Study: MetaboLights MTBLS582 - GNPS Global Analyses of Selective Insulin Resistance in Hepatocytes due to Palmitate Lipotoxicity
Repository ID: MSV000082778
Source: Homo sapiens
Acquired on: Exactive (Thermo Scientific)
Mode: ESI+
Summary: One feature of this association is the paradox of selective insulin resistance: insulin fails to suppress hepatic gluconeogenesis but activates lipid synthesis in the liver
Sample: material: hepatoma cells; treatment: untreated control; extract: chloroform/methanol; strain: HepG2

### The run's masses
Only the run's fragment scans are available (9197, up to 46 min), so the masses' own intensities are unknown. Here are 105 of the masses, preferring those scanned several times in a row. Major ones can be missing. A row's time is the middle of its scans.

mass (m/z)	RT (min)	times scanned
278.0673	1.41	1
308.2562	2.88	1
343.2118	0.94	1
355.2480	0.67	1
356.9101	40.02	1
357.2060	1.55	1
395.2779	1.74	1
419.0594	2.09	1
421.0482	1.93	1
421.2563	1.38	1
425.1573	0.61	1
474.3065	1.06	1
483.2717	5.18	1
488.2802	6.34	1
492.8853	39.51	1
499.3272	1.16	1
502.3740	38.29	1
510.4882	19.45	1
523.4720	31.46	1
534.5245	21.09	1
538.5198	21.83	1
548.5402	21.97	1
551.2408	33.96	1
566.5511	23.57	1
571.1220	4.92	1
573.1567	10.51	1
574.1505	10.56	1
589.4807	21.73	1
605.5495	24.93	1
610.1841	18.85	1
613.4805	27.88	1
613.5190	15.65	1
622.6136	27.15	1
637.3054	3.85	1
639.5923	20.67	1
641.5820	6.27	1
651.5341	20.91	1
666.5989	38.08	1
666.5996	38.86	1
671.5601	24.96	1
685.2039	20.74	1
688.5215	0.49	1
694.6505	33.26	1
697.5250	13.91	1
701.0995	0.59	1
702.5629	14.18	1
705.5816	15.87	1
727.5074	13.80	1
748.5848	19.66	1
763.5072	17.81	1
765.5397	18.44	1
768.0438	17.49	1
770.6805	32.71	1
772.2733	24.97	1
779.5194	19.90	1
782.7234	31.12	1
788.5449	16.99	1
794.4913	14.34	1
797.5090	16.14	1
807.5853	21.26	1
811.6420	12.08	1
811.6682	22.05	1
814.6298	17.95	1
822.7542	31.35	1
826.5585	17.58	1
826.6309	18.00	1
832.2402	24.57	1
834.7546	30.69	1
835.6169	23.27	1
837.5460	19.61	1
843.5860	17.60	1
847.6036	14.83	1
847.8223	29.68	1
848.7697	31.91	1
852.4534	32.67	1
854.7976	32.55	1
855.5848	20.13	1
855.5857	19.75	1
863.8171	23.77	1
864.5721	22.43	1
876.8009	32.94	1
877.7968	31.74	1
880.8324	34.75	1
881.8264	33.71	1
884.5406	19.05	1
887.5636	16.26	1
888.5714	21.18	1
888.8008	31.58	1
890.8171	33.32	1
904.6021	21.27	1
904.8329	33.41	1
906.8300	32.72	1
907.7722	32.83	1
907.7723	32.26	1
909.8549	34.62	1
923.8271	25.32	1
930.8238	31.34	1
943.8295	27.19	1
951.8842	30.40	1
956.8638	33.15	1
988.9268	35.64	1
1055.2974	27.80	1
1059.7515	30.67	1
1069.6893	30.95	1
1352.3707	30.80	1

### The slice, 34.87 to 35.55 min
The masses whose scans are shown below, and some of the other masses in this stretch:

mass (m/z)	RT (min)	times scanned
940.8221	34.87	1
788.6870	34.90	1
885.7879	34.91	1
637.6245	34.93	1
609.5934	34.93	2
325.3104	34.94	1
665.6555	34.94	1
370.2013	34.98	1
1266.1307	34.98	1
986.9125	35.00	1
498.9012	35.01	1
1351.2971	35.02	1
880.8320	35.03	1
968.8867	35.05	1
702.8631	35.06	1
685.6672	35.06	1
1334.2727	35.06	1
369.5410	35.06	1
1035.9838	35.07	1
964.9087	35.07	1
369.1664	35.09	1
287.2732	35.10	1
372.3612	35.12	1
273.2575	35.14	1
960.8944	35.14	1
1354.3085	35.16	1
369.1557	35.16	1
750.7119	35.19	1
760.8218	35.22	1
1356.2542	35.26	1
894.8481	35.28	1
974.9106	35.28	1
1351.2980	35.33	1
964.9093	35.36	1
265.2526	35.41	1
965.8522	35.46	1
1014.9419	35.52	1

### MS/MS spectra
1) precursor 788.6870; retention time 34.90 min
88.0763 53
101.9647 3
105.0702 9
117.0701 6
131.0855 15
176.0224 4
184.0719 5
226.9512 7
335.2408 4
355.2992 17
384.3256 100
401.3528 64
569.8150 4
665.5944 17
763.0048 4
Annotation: Low-mass fragments fit 131.0855 C10H11+, 117.0701 C9H9+, 105.0702 C8H9+, 88.0763 C4H10NO+. No confident formula. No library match.

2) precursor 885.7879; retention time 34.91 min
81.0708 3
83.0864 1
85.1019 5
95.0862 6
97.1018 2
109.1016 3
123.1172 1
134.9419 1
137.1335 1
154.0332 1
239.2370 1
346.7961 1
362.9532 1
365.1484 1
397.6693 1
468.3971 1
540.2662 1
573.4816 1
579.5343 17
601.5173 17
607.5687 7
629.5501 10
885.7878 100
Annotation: Ion formula probably C55H106NaO6+.
Peaks:
m/z 81.0708 C6H9+
m/z 83.0864 C6H11+
m/z 85.1019 C6H13+
m/z 95.0862 C7H11+
m/z 97.1018 C7H13+
m/z 109.1016 C8H13+
m/z 123.1172 C9H15+
m/z 137.1335 C10H17+
m/z 239.2370 C16H31O+
m/z 579.5343 C35H72NaO4+
m/z 601.5173 C37H70NaO4+
m/z 607.5687 C39H75O4+
m/z 629.5501 C39H74NaO4+
m/z 885.7878 C55H106NaO6+ (precursor)

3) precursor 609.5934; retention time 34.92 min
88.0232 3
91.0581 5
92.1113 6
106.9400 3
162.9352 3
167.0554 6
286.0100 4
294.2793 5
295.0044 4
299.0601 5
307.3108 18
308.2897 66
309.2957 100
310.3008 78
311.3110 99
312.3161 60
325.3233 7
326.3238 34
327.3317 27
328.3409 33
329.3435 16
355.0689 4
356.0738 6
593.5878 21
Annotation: Ion formula C38H77N2O3+; adduct and structure open. A better scan would help confirm this. Some main peaks are unassigned, so the spectrum may be mixed.

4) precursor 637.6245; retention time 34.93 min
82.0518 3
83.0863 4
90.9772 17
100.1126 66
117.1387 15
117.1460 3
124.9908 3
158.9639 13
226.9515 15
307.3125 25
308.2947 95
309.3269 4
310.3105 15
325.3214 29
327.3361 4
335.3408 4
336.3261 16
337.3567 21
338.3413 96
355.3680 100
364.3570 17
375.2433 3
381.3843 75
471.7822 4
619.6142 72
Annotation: Likely formula C40H80N2O3 ([M+H]+, ion C40H81N2O3+).

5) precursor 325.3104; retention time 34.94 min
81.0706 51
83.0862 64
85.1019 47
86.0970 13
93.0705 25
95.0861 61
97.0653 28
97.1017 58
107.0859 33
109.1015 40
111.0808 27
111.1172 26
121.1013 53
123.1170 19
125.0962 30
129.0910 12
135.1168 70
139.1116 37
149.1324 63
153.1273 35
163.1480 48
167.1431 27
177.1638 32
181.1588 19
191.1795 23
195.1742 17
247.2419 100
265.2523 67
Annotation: Low-mass fragments fit 129.0910 C7H13O2+, 125.0962 C8H13O+, 123.1170 C9H15+, 121.1013 C9H13+, 111.1172 C8H15+, 111.0808 C7H11O+, 109.1015 C8H13+, 107.0859 C8H11+, 97.1017 C7H13+, 97.0653 C6H9O+, 95.0861 C7H11+, 93.0705 C7H9+, 86.0970 C5H12N+, 85.1019 C6H13+, 83.0862 C6H11+, 81.0706 C6H9+. No confident formula. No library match.

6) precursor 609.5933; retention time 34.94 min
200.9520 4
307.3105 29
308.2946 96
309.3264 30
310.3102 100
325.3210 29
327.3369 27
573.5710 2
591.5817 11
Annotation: Ion formula C38H77N2O3+; adduct and structure open.

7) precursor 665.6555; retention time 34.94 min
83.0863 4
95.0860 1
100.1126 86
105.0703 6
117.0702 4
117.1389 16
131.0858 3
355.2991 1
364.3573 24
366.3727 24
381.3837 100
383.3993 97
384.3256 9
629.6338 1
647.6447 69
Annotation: Likely formula C42H84N2O3 ([M+H]+, ion C42H85N2O3+).

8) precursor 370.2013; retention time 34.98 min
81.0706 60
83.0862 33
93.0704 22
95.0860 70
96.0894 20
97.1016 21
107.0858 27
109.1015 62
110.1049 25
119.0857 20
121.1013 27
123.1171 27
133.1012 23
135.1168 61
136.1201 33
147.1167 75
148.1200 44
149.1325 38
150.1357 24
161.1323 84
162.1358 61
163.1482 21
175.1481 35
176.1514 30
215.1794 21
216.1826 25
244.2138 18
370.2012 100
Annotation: Low-mass fragments fit 163.1482 C12H19+, 149.1325 C11H17+, 135.1168 C10H15+, 133.1012 C10H13+, 123.1171 C9H15+, 121.1013 C9H13+, 119.0857 C9H11+, 109.1015 C8H13+, 107.0858 C8H11+, 97.1016 C7H13+, 95.0860 C7H11+, 93.0704 C7H9+, 83.0862 C6H11+, 81.0706 C6H9+. No confident formula. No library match.

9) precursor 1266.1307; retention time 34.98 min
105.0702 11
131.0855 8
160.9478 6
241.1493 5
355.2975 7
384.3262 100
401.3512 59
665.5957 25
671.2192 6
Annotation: Low-mass fragments fit 131.0855 C10H11+, 105.0702 C8H9+. No confident formula. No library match.

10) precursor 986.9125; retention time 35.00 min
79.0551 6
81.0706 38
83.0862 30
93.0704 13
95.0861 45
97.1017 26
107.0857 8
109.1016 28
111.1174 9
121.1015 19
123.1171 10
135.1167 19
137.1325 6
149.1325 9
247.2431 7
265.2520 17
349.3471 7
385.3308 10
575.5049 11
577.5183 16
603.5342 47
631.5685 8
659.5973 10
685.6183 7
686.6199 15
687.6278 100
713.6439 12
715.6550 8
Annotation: [M+NH4]+ of TG 60:3, C63H116O6 (rule-based lipid annotation). Only the total of carbons and double bonds is known.
Peaks:
m/z 79.0551 C6H7+
m/z 81.0706 C6H9+
m/z 83.0862 C6H11+
m/z 93.0704 C7H9+
m/z 95.0861 C7H11+
m/z 97.1017 C7H13+
m/z 107.0857 C8H11+
m/z 109.1016 C8H13+
m/z 111.1174 C8H15+
m/z 121.1015 C9H13+
m/z 123.1171 C9H15+
m/z 135.1167 C10H15+
m/z 137.1325 C10H17+
m/z 149.1325 C11H17+
m/z 247.2431 C18H31+
m/z 349.3471 C24H45O+
m/z 575.5049 C37H67O4+
m/z 631.5685 C41H75O4+

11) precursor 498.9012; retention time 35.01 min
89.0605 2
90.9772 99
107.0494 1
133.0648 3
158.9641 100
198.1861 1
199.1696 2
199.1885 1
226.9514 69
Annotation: Likely salt cluster ion. Estimated probability 0.96.

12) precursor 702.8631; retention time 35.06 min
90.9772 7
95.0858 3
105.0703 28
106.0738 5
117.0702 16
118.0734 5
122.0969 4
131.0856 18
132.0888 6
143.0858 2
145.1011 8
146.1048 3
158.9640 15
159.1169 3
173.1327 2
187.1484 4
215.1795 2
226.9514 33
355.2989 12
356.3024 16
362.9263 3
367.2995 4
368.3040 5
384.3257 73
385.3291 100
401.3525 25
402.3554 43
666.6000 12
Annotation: Low-mass fragments fit 131.0856 C10H11+, 117.0702 C9H9+, 105.0703 C8H9+. No confident formula. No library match.

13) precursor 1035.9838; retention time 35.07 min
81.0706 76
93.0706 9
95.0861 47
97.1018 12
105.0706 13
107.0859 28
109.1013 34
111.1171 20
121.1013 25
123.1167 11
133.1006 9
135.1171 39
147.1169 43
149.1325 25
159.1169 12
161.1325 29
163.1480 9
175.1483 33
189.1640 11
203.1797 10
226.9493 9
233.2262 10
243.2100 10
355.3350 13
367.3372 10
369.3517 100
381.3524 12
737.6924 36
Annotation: Low-mass fragments fit 159.1169 C12H15+, 149.1325 C11H17+, 147.1169 C11H15+, 135.1171 C10H15+, 121.1013 C9H13+, 111.1171 C8H15+, 109.1013 C8H13+, 107.0859 C8H11+, 105.0706 C8H9+, 97.1018 C7H13+, 95.0861 C7H11+, 93.0706 C7H9+, 81.0706 C6H9+. No confident formula. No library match.

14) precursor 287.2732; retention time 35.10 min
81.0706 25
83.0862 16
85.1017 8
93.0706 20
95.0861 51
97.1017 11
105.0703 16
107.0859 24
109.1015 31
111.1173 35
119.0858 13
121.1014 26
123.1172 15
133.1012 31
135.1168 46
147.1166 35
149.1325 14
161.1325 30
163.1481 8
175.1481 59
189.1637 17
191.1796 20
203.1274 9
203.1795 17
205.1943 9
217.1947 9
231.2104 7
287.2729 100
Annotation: Ion formula C21H35+; adduct and structure open. Estimated probability 0.99.
Peaks:
m/z 81.0706 C6H9+
m/z 83.0862 C6H11+
m/z 85.1017 C6H13+
m/z 93.0706 C7H9+
m/z 95.0861 C7H11+
m/z 97.1017 C7H13+
m/z 105.0703 C8H9+
m/z 107.0859 C8H11+
m/z 109.1015 C8H13+
m/z 111.1173 C8H15+
m/z 119.0858 C9H11+
m/z 121.1014 C9H13+
m/z 123.1172 C9H15+
m/z 133.1012 C10H13+
m/z 135.1168 C10H15+
m/z 147.1166 C11H15+
m/z 149.1325 C11H17+
m/z 161.1325 C12H17+
m/z 163.1481 C12H19+
m/z 175.1481 C13H19+
m/z 189.1637 C14H21+ loss of C7H14
m/z 191.1796 C14H23+ loss of C7H12
m/z 203.1795 C15H23+ loss of C6H12
m/z 287.2729 C21H35+ (precursor)

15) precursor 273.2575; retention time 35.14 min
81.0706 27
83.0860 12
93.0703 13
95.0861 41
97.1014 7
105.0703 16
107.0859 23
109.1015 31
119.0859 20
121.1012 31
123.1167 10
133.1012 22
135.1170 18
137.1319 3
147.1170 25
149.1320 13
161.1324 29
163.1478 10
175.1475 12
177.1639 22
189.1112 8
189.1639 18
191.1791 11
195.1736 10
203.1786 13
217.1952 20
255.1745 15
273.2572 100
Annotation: Ion formula C20H33+; adduct and structure open. Estimated probability 1.00.
Peaks:
m/z 81.0706 C6H9+
m/z 83.0860 C6H11+
m/z 93.0703 C7H9+
m/z 95.0861 C7H11+
m/z 97.1014 C7H13+
m/z 105.0703 C8H9+
m/z 107.0859 C8H11+
m/z 109.1015 C8H13+
m/z 119.0859 C9H11+
m/z 121.1012 C9H13+
m/z 123.1167 C9H15+
m/z 133.1012 C10H13+
m/z 135.1170 C10H15+
m/z 147.1170 C11H15+
m/z 149.1320 C11H17+
m/z 161.1324 C12H17+
m/z 163.1478 C12H19+
m/z 177.1639 C13H21+ loss of C7H12
m/z 189.1639 C14H21+ loss of C6H12
m/z 217.1952 C16H25+ loss of C4H8
m/z 273.2572 C20H33+ (precursor)

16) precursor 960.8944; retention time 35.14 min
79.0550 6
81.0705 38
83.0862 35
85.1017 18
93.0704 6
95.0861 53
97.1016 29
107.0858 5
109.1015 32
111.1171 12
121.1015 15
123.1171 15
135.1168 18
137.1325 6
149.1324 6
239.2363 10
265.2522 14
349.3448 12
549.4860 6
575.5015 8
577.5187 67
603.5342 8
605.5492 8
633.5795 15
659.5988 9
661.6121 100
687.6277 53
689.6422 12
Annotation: Level 3: TG 58:2 | C61H114O6 | [M+NH4]+. Only the total of carbons and double bonds is known.
Peaks:
m/z 79.0550 C6H7+
m/z 81.0705 C6H9+
m/z 83.0862 C6H11+
m/z 85.1017 C6H13+
m/z 93.0704 C7H9+
m/z 95.0861 C7H11+
m/z 97.1016 C7H13+
m/z 107.0858 C8H11+
m/z 109.1015 C8H13+
m/z 111.1171 C8H15+
m/z 121.1015 C9H13+
m/z 123.1171 C9H15+
m/z 135.1168 C10H15+
m/z 137.1325 C10H17+
m/z 149.1324 C11H17+
m/z 659.5988 C43H79O4+

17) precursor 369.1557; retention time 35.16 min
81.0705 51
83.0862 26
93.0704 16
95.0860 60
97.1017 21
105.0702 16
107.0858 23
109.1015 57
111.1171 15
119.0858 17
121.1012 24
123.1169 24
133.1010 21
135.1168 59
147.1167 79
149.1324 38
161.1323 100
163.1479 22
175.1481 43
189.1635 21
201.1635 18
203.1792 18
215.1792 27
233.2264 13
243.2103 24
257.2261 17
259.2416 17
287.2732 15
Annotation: Low-mass fragments fit 123.1169 C9H15+, 121.1012 C9H13+, 119.0858 C9H11+, 111.1171 C8H15+, 109.1015 C8H13+, 107.0858 C8H11+, 105.0702 C8H9+, 97.1017 C7H13+, 95.0860 C7H11+, 93.0704 C7H9+, 83.0862 C6H11+, 81.0705 C6H9+. No confident formula. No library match.

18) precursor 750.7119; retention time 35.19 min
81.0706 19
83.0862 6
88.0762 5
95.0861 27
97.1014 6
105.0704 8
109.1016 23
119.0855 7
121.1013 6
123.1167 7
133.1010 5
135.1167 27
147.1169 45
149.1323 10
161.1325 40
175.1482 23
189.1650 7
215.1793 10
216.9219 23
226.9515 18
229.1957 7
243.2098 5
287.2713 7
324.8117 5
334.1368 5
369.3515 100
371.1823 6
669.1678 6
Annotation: Fragments are those of a cholesteryl ester. Mass fits CE 24:2, C51H88O2, as [M+NH4]+.
Peaks:
m/z 81.0706 C6H9+
m/z 83.0862 C6H11+
m/z 88.0762 C4H10NO+
m/z 95.0861 C7H11+
m/z 97.1014 C7H13+
m/z 105.0704 C8H9+
m/z 109.1016 C8H13+
m/z 119.0855 C9H11+
m/z 121.1013 C9H13+
m/z 123.1167 C9H15+
m/z 133.1010 C10H13+
m/z 135.1167 C10H15+
m/z 147.1169 C11H15+
m/z 149.1323 C11H17+
m/z 161.1325 C12H17+
m/z 175.1482 C13H19+
m/z 189.1650 C14H21+
m/z 215.1793 C16H23+
m/z 229.1957 C17H25+

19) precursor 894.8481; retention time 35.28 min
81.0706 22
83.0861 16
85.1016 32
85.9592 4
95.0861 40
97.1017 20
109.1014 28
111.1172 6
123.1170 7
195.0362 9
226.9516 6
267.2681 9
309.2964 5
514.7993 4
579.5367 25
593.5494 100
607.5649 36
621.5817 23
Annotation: Lipid: TG 53:0 (C56H108O6, [M+NH4]+).
Peaks:
m/z 81.0706 C6H9+
m/z 83.0861 C6H11+
m/z 85.1016 C6H13+
m/z 95.0861 C7H11+
m/z 97.1017 C7H13+
m/z 109.1014 C8H13+
m/z 111.1172 C8H15+
m/z 123.1170 C9H15+
m/z 579.5367 C37H71O4+

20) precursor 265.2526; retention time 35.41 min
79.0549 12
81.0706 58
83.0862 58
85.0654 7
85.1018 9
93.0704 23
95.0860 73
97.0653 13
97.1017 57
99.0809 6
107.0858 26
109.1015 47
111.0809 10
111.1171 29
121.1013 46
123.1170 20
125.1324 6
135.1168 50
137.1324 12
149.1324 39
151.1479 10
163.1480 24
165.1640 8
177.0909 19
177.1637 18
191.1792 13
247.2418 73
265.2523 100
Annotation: Ion formula C18H33O+; adduct and structure open. Estimated probability 1.00. Likely class: Fatty Acyls. Possibly formed in the source.
Peaks:
m/z 79.0549 C6H7+
m/z 81.0706 C6H9+
m/z 83.0862 C6H11+
m/z 85.0654 C5H9O+
m/z 85.1018 C6H13+
m/z 93.0704 C7H9+
m/z 95.0860 C7H11+
m/z 97.0653 C6H9O+
m/z 97.1017 C7H13+
m/z 99.0809 C6H11O+
m/z 107.0858 C8H11+
m/z 109.1015 C8H13+
m/z 111.0809 C7H11O+
m/z 111.1171 C8H15+
m/z 121.1013 C9H13+
m/z 123.1170 C9H15+
m/z 125.1324 C9H17+
m/z 135.1168 C10H15+
m/z 137.1324 C10H17+
m/z 149.1324 C11H17+
m/z 151.1479 C11H19+
m/z 163.1480 C12H19+
m/z 165.1640 C12H21+
m/z 177.1637 C13H21+ loss of C5H12O
m/z 191.1792 C14H23+ loss of C4H10O
m/z 265.2523 C18H33O+ (precursor)

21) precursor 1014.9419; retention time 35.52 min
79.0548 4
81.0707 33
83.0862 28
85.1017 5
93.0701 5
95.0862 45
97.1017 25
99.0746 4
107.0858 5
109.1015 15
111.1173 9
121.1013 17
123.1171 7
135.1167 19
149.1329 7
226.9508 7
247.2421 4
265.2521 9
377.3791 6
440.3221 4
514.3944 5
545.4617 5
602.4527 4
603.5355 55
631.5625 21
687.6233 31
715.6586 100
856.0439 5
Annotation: triacylglycerol; TG 62:3; C65H120O6; [M+NH4]+. Only the total of carbons and double bonds is known.
Peaks:
m/z 79.0548 C6H7+
m/z 81.0707 C6H9+
m/z 83.0862 C6H11+
m/z 85.1017 C6H13+
m/z 93.0701 C7H9+
m/z 95.0862 C7H11+
m/z 97.1017 C7H13+
m/z 107.0858 C8H11+
m/z 109.1015 C8H13+
m/z 111.1173 C8H15+
m/z 121.1013 C9H13+
m/z 123.1171 C9H15+
m/z 135.1167 C10H15+
m/z 149.1329 C11H17+
m/z 247.2421 C18H31+
m/z 377.3791 C26H49O+
m/z 603.5355 C39H71O4+

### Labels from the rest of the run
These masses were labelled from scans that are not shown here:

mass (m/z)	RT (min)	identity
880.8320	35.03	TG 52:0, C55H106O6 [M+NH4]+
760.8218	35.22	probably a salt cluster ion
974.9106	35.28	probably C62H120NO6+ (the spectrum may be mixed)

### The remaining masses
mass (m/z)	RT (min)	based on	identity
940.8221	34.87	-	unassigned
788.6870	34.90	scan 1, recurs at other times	unassigned (perhaps background, or a peak's tail)
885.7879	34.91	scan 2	tentatively C55H106NaO6+
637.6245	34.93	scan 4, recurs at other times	probably C40H80N2O3 [M+H]+ (perhaps background, or a peak's tail)
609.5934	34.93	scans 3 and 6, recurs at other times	probably C38H77N2O3+ (the spectrum may be mixed) (perhaps background, or a peak's tail)
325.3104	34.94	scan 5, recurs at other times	unassigned (perhaps background, or a peak's tail)
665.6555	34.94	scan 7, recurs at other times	probably C42H84N2O3 [M+H]+ (perhaps background, or a peak's tail)
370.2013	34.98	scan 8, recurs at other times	unassigned (perhaps background, or a peak's tail)
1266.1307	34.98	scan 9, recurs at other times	unassigned (perhaps background, or a peak's tail)
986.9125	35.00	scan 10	TG 60:3, C63H116O6 [M+NH4]+
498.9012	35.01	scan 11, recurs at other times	probably a salt cluster ion (perhaps background, or a peak's tail)
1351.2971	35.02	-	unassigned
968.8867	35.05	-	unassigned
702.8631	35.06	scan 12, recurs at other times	unassigned (perhaps background, or a peak's tail)
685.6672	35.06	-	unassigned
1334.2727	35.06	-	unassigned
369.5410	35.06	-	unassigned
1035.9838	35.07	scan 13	unassigned
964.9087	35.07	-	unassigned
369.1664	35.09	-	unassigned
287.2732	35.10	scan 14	C21H35+
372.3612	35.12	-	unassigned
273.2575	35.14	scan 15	C20H33+
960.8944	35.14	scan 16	TG 58:2, C61H114O6 [M+NH4]+
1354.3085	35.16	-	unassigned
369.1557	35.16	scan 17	unassigned
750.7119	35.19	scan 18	CE 24:2, C51H88O2 [M+NH4]+
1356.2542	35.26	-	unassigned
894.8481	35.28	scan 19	TG 53:0, C56H108O6 [M+NH4]+
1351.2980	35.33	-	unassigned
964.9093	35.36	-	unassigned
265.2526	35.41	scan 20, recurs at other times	C18H33O+ (perhaps background, or a peak's tail)
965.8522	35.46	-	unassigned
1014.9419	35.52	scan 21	TG 62:3, C65H120O6 [M+NH4]+